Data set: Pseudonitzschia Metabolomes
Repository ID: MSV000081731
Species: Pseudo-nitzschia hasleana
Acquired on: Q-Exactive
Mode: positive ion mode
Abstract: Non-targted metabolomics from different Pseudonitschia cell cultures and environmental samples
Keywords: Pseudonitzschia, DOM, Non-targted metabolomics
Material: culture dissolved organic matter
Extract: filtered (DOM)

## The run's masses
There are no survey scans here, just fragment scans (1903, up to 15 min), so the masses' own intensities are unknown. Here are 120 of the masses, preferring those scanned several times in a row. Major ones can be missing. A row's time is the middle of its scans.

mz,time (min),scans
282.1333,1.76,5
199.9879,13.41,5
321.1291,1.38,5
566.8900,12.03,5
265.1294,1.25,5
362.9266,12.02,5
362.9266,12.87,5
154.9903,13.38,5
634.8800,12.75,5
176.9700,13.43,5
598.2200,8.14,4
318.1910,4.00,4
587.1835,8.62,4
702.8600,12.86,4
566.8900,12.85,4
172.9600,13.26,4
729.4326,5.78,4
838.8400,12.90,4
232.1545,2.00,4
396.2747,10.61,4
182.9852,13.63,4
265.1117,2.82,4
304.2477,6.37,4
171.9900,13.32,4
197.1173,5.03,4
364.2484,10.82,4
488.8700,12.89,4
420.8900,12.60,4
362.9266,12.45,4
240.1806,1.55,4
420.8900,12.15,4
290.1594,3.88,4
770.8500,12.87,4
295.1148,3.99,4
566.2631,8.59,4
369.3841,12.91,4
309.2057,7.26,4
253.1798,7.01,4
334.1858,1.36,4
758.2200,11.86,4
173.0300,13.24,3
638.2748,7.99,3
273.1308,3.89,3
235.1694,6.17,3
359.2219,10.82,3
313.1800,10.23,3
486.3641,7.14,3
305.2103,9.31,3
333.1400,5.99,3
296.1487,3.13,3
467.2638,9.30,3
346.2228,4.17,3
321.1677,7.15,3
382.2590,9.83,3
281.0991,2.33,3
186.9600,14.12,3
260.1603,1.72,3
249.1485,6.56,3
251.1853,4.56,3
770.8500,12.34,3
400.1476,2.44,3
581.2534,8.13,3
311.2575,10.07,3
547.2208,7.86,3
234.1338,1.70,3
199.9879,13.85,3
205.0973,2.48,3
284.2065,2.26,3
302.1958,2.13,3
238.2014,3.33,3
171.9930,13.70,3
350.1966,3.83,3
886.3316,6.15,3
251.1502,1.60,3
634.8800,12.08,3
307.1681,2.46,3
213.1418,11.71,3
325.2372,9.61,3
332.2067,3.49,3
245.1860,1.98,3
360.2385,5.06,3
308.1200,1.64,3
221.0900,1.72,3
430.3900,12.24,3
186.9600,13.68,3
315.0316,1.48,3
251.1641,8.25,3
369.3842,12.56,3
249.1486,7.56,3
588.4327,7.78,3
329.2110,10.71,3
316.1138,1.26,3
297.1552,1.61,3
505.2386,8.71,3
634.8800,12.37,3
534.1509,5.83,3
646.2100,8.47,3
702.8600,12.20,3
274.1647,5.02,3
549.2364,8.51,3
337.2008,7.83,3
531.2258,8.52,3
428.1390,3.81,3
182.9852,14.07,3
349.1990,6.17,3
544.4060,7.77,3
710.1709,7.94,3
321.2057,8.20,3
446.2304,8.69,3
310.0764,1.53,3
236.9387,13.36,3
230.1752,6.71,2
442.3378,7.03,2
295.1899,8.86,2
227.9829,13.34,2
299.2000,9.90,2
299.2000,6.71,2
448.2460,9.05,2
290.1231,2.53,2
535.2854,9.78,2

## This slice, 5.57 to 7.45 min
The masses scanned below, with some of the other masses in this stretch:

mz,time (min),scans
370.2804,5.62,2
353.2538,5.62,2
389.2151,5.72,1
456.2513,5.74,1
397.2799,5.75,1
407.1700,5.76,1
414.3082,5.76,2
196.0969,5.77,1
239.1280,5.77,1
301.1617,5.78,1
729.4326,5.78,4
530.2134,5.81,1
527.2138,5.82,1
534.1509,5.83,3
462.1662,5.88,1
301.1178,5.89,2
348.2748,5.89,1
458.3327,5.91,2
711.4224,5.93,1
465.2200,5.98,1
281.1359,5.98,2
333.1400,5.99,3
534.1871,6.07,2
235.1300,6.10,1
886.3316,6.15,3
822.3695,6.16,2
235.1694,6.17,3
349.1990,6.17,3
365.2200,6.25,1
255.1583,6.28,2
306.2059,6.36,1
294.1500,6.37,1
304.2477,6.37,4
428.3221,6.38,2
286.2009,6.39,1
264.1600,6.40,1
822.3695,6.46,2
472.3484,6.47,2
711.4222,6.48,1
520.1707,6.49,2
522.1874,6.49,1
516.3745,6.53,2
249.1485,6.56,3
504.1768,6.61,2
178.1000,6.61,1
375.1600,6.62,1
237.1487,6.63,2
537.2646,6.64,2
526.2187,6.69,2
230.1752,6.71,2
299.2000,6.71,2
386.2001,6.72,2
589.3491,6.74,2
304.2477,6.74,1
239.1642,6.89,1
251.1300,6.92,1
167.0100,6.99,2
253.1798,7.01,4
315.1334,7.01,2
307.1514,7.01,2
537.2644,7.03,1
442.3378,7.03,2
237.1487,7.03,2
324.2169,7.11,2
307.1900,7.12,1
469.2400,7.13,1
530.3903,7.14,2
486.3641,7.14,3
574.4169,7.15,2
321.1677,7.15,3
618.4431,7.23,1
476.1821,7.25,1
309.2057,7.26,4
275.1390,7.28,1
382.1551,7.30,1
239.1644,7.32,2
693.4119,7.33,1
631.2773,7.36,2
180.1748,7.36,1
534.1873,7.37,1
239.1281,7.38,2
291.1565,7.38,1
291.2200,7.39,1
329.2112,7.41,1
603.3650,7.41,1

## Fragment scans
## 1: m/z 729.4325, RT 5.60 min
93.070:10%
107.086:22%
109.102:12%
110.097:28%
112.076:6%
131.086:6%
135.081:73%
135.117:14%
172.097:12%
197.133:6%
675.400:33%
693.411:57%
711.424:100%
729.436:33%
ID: C40H61N2O10+; most likely C40H60N2O10 as [M+H]+. No structure assigned. (p = 0.76).
Assigned peaks: 729.436 C40H61N2O10+ precursor | 711.424 C40H59N2O9+ | 693.411 C40H57N2O8+ | 675.400 C40H55N2O7+ | 197.133 C15H17+ | 172.097 C8H14NO3+ | 135.117 C10H15+ | 135.081 C9H11O+ | 131.086 C10H11+ | 112.076 C6H10NO+ | 110.097 C7H12N+ | 109.102 C8H13+ | 107.086 C8H11+ | 93.070 C7H9+

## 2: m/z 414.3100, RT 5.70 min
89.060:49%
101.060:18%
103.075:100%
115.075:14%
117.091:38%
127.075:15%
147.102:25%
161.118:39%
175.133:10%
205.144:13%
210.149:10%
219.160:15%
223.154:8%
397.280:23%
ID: Low-mass fragments fit 161.118 C8H17O3+, 147.102 C7H15O3+, 127.075 C7H11O2+, 117.091 C6H13O2+, 115.075 C6H11O2+, 103.075 C5H11O2+, 101.060 C5H9O2+, 89.060 C4H9O2+. Commonly read as 89.060 (polyethylene glycol unit), though other structures fit. No formula scored well. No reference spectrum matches.

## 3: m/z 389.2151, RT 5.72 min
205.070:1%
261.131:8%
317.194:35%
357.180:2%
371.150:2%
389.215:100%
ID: [M+Na]+ of C17H34O8; best candidate, uncertain: CCCCOCCOCCOCCOCCOCCOCCC(=O)O. (p = 0.65). Class: Carboxylic acids and derivatives.
Structure candidates for C17H34O8 [M+Na]+, most likely first: CCCCOCCOCCOCCOCCOCCOCCC(=O)O, p=65% | none of these, p=35%
Assigned peaks: 389.215 C17H34NaO8+ precursor | 317.194 C14H30NaO6+ | 261.131 C10H22NaO6+ | 205.070 C8H13O6+

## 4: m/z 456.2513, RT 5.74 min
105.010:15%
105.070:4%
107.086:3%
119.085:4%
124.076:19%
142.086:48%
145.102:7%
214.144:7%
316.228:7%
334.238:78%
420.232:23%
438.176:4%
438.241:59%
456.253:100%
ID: Formula only (level 4): C23H38NO6P, [M+H]+.
Assigned peaks: 456.253 C23H39NO6P+ precursor | 438.241 C23H37NO5P+ | 420.232 C23H35NO4P+ | 334.238 C20H32NO3+ | 316.228 C20H30NO2+ | 214.144 C11H20NO3+ | 145.102 C11H13+ | 142.086 C7H12NO2+ | 124.076 C7H10NO+ | 119.085 C9H11+ | 107.086 C8H11+ | 105.070 C8H9+

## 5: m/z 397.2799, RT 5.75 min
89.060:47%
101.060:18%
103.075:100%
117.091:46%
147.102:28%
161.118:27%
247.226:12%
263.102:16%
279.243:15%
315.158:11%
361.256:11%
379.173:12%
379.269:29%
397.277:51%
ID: Precursor loses H2O to 379.269. Candidate ion formulas, none certain: C19H41O8+, score 0.90. The first would be C19H40O8 as [M+H]+. Assuming C19H41O8+: peaks explained: 379.269 C19H39O7+, 161.118 C8H17O3+, 147.102 C7H15O3+, 117.091 C6H13O2+, 103.075 C5H11O2+, 101.060 C5H9O2+, 89.060 C4H9O2+. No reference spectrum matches.

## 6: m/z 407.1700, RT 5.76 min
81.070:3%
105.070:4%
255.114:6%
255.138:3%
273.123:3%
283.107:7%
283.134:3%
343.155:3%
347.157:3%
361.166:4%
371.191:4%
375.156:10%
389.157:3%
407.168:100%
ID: Composition C21H27O8+; not identified further.

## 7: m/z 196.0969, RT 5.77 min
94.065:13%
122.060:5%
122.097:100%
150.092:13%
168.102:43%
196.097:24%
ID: C10H14NO3+; most likely C10H13NO3 as [M+H]+. No structure assigned. (p = 0.87).
Assigned peaks: 196.097 C10H14NO3+ precursor | 168.102 C9H14NO2+ | 150.092 C9H12NO+ | 122.097 C8H12N+ | 122.060 C7H8NO+ | 94.065 C6H8N+

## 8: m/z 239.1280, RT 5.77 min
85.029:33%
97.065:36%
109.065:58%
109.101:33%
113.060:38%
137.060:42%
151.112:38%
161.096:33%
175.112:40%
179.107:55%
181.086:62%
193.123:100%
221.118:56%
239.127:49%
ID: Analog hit: artemisinin | CC1CCC2C(C)C(=O)OC3OC4(C)CCC1C32OO4 | [M+H-H2O]+ | delta -26.0157 | -C2H2. That gives C13H19O4+. The formula is firmer than the structure.
Assigned peaks: 239.127 C13H19O4+ precursor | 221.118 C13H17O3+ | 193.123 C12H17O2+ | 181.086 C10H13O3+ | 179.107 C11H15O2+ | 175.112 C12H15O+ | 161.096 C11H13O+ | 151.112 C10H15O+ | 109.065 C7H9O+ | 97.065 C6H9O+

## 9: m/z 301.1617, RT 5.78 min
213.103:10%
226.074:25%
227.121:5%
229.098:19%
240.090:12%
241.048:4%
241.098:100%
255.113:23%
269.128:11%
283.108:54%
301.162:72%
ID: Ion formula probably C13H26NaO6+. This ion alone may not settle the call. Some main peaks are unassigned, so the spectrum may be mixed.

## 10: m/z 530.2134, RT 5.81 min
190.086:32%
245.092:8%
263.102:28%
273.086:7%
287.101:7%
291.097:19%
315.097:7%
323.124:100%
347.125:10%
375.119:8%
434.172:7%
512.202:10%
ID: Ion formula probably C26H32N3O9+. (p = 0.51).
Assigned peaks: 512.202 C26H30N3O8+ | 434.172 C24H24N3O5+ | 375.119 C18H19N2O7+ | 347.125 C17H19N2O6+ | 323.124 C15H19N2O6+ | 291.097 C14H15N2O5+ | 263.102 C13H15N2O4+ | 245.092 C13H13N2O3+ | 190.086 C11H12NO2+

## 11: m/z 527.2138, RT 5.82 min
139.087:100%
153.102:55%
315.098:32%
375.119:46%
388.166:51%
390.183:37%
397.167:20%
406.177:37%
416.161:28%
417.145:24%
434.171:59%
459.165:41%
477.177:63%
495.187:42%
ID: Precursor loses CH4O to 495.187. Low-mass fragments fit 153.102 C8H13N2O+, 139.087 C7H11N2O+. Candidate ion formulas, none certain: C26H31N4O8+, score 0.47. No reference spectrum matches.

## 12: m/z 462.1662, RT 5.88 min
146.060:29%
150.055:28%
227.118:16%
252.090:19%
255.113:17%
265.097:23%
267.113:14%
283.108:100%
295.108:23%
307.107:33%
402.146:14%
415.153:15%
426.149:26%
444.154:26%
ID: C25H24N3O6+; most likely C25H23N3O6 as [M+H]+. No structure assigned. (p = 0.85).
Assigned peaks: 415.153 C24H21N3O4+• | 402.146 C23H20N3O4+ | 307.107 C18H15N2O3+ | 295.108 C17H15N2O3+ | 283.108 C16H15N2O3+ | 267.113 C16H15N2O2+ | 265.097 C16H13N2O2+ | 255.113 C15H15N2O2+ | 252.090 C15H12N2O2+• | 227.118 C14H15N2O+ | 150.055 C8H8NO2+ | 146.060 C9H8NO+

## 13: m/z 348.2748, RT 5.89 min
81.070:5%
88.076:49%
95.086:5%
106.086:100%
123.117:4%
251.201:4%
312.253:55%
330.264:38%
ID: C18H38NO5+; most likely C18H37NO5 as [M+H]+. No structure assigned. (p = 0.98). Class: Fatty Acyls.
Assigned peaks: 330.264 C18H36NO4+ | 312.253 C18H34NO3+ | 251.201 C16H27O2+ | 123.117 C9H15+ | 106.086 C4H12NO2+ | 95.086 C7H11+ | 88.076 C4H10NO+ | 81.070 C6H9+

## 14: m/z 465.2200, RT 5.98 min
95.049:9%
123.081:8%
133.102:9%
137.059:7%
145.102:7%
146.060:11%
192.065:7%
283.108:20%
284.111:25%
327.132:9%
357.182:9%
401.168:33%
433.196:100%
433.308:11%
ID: Low-mass fragments fit 145.102 C11H13+, 133.102 C10H13+, 123.081 C8H11O+, 95.049 C6H7O+. No formula scored well. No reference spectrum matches.

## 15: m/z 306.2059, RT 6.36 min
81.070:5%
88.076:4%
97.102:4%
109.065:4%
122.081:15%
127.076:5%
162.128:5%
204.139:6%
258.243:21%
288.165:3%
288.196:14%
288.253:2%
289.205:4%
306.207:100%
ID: Ion formula probably C18H28NO3+. (p = 0.60).
Assigned peaks: 306.207 C18H28NO3+ precursor | 289.205 C18H27NO2+• | 288.196 C18H26NO2+ | 204.139 C13H18NO+ | 162.128 C11H16N+ | 127.076 C7H11O2+ | 122.081 C4H12NO3+ | 109.065 C7H9O+ | 97.102 C7H13+ | 88.076 C4H10NO+ | 81.070 C6H9+

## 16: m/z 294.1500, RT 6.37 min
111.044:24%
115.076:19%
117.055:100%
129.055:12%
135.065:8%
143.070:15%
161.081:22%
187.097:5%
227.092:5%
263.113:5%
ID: Low-mass fragments fit 161.081 C7H13O4+, 143.070 C7H11O3+, 135.065 C5H11O4+, 129.055 C6H9O3+, 117.055 C5H9O3+, 115.076 C6H11O2+, 111.044 C6H7O2+. No formula scored well. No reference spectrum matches.

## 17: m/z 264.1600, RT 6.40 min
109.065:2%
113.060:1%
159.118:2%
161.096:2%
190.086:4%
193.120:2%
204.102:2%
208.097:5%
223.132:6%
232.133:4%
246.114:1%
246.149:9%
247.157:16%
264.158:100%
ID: Precursor loses H2O to 246.149, CH4O to 232.133, C4H8 to 208.097. Low-mass fragments fit 159.118 C12H15+, 113.060 C6H9O2+, 109.065 C7H9O+. No formula scored well. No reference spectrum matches.

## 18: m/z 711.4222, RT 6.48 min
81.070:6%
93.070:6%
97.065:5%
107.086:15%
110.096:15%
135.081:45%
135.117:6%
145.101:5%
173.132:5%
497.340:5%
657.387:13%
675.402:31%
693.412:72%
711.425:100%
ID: Ion formula probably C40H59N2O9+. This ion alone may not settle the call. (p = 0.59).
Assigned peaks: 711.425 C40H59N2O9+ precursor | 693.412 C40H57N2O8+ | 675.402 C40H55N2O7+ | 657.387 C37H55NO9+• | 497.340 C35H45O2+ | 173.132 C13H17+ | 145.101 C11H13+ | 135.117 C10H15+ | 135.081 C9H11O+ | 110.096 C7H12N+ | 107.086 C8H11+ | 97.065 C6H9O+ | 93.070 C7H9+ | 81.070 C6H9+

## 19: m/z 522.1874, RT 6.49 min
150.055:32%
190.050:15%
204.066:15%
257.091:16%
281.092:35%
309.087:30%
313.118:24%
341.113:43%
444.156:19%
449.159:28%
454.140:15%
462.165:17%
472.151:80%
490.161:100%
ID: C27H28N3O8+; most likely C27H27N3O8 as [M+H]+. No structure assigned. (p = 0.84).
Assigned peaks: 490.161 C26H24N3O7+ | 472.151 C26H22N3O6+ | 454.140 C26H20N3O5+ | 449.159 C26H25O7+ | 444.156 C25H22N3O5+ | 341.113 C18H17N2O5+ | 313.118 C17H17N2O4+ | 309.087 C17H13N2O4+ | 281.092 C16H13N2O3+ | 204.066 C11H10NO3+ | 190.050 C10H8NO3+ | 150.055 C8H8NO2+

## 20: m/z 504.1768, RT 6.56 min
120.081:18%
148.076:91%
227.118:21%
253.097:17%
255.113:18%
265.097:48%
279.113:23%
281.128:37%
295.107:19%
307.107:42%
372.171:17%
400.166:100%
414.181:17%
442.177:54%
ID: C27H26N3O7+; most likely C27H25N3O7 as [M+H]+. No structure assigned. (p = 0.77).
Assigned peaks: 442.177 C26H24N3O4+ | 414.181 C25H24N3O3+ | 400.166 C24H22N3O3+ | 372.171 C23H22N3O2+ | 307.107 C18H15N2O3+ | 295.107 C17H15N2O3+ | 281.128 C17H17N2O2+ | 279.113 C17H15N2O2+ | 265.097 C16H13N2O2+ | 255.113 C15H15N2O2+ | 253.097 C15H13N2O2+ | 227.118 C14H15N2O+ | 148.076 C9H10NO+ | 120.081 C8H10N+

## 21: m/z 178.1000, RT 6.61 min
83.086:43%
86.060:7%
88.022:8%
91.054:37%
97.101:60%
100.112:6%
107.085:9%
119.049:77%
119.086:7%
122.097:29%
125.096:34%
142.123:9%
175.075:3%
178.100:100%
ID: [M+H]+ of C8H16ClNO; best candidate, uncertain: 8-chlorooctanamide, NC(=O)CCCCCCCCl. (p = 0.52).
Structure candidates for C8H16ClNO [M+H]+, most likely first: 8-chlorooctanamide, NC(=O)CCCCCCCCl, p=52% | none of these, p=48%
Assigned peaks: 178.100 C8H17ClNO+ precursor | 142.123 C8H16NO+ | 100.112 C6H14N+ | 97.101 C7H13+ | 86.060 C4H8NO+ | 83.086 C6H11+

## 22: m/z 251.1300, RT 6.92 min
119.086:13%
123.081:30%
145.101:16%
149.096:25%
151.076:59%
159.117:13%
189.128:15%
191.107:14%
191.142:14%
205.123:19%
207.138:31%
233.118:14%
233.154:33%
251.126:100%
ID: Low-mass fragments fit 159.117 C12H15+, 149.096 C10H13O+, 145.101 C11H13+, 119.086 C9H11+. No formula scored well. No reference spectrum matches.

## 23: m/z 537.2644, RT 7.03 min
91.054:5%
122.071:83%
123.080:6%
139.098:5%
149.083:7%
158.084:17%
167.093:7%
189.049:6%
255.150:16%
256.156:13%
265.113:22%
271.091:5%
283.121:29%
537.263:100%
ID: Low-mass fragments fit 167.093 C7H11N4O+, 139.098 C6H11N4+, 122.071 C6H8N3+, 91.054 C7H7+. No formula scored well. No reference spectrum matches.

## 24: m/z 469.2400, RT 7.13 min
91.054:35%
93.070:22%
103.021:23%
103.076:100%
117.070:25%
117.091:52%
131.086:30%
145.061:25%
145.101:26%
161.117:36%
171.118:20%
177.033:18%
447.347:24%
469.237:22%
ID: Low-mass fragments fit 161.117 C8H17O3+, 145.101 C11H13+, 145.061 C5H9N2O3+, 131.086 C10H11+, 117.091 C6H13O2+, 117.070 C9H9+, 103.076 C5H11O2+, 93.070 C7H9+, 91.054 C7H7+. Commonly read as 91.054 (benzyl or tropylium), though other structures fit. No formula scored well. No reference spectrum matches. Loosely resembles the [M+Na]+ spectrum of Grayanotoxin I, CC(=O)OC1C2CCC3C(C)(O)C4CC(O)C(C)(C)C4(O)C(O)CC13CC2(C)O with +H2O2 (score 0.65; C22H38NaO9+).

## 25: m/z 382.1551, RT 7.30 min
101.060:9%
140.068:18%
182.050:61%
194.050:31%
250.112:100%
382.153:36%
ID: Likely CSc1nc(NCC=C(C)C)c2ncn(C3OC(CO)C(O)C3O)c2n1 (C16H23N5O4S, [M+H]+). (p = 0.72). Class: Purine nucleosides.
Structure candidates for C16H23N5O4S [M+H]+, most likely first: CSc1nc(NCC=C(C)C)c2ncn(C3OC(CO)C(O)C3O)c2n1, p=72% | none of these, p=28%
Assigned peaks: 382.153 C16H24N5O4S+ precursor | 250.112 C11H16N5S+ | 194.050 C7H8N5S+ | 182.050 C6H8N5S+ | 140.068 C5H8N4O+• | 101.060 C5H9O2+

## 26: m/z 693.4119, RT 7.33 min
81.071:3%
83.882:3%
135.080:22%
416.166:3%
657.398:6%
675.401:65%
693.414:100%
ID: Ion formula probably C40H57N2O8+. (p = 0.51).
Structure candidates, most likely first: CNCCNCC1=CC2CC3(O)C4(CCCC15OC(=O)C=C5C24)CCC1C2(C=O)CCC(O)C4CC5C=CCC(C)C5CC(C(O)C13O)C42O as [M+H]+, p=17% | COCCCOC1CCC2(C)C(C1)C(=O)C=C1C3(O)CCC4C(C)(O)C(O)C5OC6C(O)NC(CC6C5C)C(=O)N5CC5CC#CC12CCC43C as [M+H-H2O]+, p=4% | none of these, p=79%
Assigned peaks: 693.414 C40H57N2O8+ precursor | 675.401 C40H55N2O7+ | 135.080 C9H11O+ | 81.071 C6H9+

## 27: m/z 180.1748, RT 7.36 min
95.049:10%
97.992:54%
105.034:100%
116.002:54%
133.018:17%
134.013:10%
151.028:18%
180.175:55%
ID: Ion formula probably C12H22N+. This ion alone may not settle the call. Some main peaks are unassigned, so the spectrum may be mixed.

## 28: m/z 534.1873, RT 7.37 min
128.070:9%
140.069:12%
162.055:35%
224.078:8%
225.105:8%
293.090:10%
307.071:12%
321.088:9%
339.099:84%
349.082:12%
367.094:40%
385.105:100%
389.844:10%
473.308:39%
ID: C28H28N3O8+; most likely C28H27N3O8 as [M+H]+. No structure assigned. (p = 0.87).
Assigned peaks: 385.105 C22H15N3O4+• | 367.094 C19H15N2O6+ | 349.082 C19H13N2O5+ | 339.099 C21H13N3O2+• | 321.088 C18H13N2O4+ | 307.071 C17H11N2O4+ | 293.090 C14H15NO6+• | 224.078 C7H14NO7+ | 162.055 C9H8NO2+ | 128.070 C6H10NO2+

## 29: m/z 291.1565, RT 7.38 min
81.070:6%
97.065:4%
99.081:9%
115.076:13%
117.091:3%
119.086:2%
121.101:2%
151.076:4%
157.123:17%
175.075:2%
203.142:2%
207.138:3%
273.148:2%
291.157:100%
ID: C15H24NaO4+; most likely C15H24O4 as [M+Na]+. No structure assigned. (p = 0.79).
Assigned peaks: 291.157 C15H24NaO4+ precursor | 207.138 C13H19O2+ | 157.123 C9H17O2+ | 151.076 C9H11O2+ | 121.101 C9H13+ | 119.086 C9H11+ | 117.091 C6H13O2+ | 115.076 C6H11O2+ | 99.081 C6H11O+ | 97.065 C6H9O+ | 81.070 C6H9+

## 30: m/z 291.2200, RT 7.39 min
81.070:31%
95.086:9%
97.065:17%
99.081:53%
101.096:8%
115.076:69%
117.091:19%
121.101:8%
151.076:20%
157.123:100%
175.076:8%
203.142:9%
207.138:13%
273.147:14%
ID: Low-mass fragments fit 101.096 C6H13O+, 99.081 C6H11O+, 81.070 C6H9+. No formula scored well. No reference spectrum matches.

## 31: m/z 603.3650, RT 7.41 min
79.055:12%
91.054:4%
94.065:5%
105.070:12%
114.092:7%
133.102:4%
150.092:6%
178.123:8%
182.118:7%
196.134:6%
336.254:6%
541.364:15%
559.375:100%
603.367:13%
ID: Ion formula probably C33H51N2O8+. This ion alone may not settle the call. (p = 0.67).
Assigned peaks: 603.367 C33H51N2O8+ precursor | 559.375 C32H51N2O6+ | 541.364 C32H49N2O5+ | 336.254 C20H34NO3+ | 196.134 C11H18NO2+ | 182.118 C10H16NO2+ | 178.123 C11H16NO+ | 150.092 C9H12NO+ | 133.102 C10H13+ | 114.092 C6H12NO+ | 105.070 C8H9+ | 94.065 C6H8N+ | 91.054 C7H7+ | 79.055 C6H7+

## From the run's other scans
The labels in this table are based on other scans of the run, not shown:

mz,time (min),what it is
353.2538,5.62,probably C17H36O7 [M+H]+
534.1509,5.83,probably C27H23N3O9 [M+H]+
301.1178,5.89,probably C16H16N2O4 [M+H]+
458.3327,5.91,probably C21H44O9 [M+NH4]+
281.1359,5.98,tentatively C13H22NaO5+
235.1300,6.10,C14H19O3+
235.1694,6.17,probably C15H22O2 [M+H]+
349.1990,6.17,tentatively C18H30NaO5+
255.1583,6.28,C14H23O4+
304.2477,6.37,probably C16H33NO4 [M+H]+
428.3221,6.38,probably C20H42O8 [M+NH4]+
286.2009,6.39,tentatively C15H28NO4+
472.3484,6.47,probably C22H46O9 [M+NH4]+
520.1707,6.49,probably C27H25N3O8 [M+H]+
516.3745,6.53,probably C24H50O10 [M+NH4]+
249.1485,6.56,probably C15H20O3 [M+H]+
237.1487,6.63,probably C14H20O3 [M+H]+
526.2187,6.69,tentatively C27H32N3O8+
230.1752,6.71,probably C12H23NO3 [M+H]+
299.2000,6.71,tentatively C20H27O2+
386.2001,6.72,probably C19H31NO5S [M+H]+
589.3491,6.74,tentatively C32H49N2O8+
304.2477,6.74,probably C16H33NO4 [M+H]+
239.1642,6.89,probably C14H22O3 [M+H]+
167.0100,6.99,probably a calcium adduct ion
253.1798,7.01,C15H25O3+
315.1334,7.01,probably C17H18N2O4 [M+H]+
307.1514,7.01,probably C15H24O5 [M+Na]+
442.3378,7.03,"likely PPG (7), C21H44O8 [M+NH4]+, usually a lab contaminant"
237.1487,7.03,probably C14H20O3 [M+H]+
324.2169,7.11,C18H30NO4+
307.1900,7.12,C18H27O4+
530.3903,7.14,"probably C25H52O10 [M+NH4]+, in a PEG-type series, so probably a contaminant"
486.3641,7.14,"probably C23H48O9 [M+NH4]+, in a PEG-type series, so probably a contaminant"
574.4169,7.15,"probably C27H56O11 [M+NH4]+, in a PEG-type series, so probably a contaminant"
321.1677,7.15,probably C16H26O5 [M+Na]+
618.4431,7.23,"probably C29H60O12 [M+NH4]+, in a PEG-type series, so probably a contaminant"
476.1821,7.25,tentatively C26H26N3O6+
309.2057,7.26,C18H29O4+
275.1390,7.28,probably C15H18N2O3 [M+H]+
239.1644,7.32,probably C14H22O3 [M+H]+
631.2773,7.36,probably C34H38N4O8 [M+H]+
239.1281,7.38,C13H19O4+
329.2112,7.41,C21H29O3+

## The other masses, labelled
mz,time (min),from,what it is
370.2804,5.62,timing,probably [M+NH4]+ of the molecule that gives 353.2538 (C17H36O7)
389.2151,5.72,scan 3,"tentatively CCCCOCCOCCOCCOCCOCCOCCC(=O)O, C17H34O8 [M+Na]+, usually a lab contaminant"
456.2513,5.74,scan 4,probably C23H38NO6P [M+H]+
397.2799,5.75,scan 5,not assigned
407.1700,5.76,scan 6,probably C21H27O8+
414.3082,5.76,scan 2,not assigned
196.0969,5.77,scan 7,probably C10H13NO3 [M+H]+
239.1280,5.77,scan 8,C13H19O4+
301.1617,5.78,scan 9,tentatively C13H26NaO6+ (the spectrum may be mixed)
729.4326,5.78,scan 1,probably C40H60N2O10 [M+H]+
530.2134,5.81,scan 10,tentatively C26H32N3O9+
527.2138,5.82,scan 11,not assigned
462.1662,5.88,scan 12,probably C25H23N3O6 [M+H]+
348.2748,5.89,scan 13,probably C18H37NO5 [M+H]+
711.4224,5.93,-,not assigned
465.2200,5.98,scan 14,not assigned
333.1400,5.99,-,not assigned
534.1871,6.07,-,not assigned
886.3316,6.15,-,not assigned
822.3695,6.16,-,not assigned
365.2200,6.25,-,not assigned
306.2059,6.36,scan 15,tentatively C18H28NO3+
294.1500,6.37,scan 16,not assigned
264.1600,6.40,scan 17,not assigned
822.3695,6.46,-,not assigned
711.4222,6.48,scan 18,tentatively C40H59N2O9+
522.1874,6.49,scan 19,probably C27H27N3O8 [M+H]+
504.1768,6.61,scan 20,probably C27H25N3O7 [M+H]+
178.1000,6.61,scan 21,"tentatively 8-chlorooctanamide, C8H16ClNO [M+H]+"
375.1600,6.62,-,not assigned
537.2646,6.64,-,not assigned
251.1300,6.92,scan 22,not assigned
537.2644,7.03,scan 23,not assigned
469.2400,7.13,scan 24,not assigned
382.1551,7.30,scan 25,"likely CSc1nc(NCC=C(C)C)c2ncn(C3OC(CO)C(O)C3O)c2n1, C16H23N5O4S [M+H]+"
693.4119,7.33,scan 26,tentatively C40H57N2O8+
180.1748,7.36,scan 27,tentatively C12H22N+ (the spectrum may be mixed)
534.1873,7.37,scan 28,probably C28H27N3O8 [M+H]+
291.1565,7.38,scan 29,probably C15H24O4 [M+Na]+
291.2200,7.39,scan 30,not assigned
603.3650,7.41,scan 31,tentatively C33H51N2O8+

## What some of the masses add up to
- At 5.62 min, 2 masses probably come from one molecule, C17H36O7: 353.2538 [M+H]+ and 370.2804 [M+NH4]+.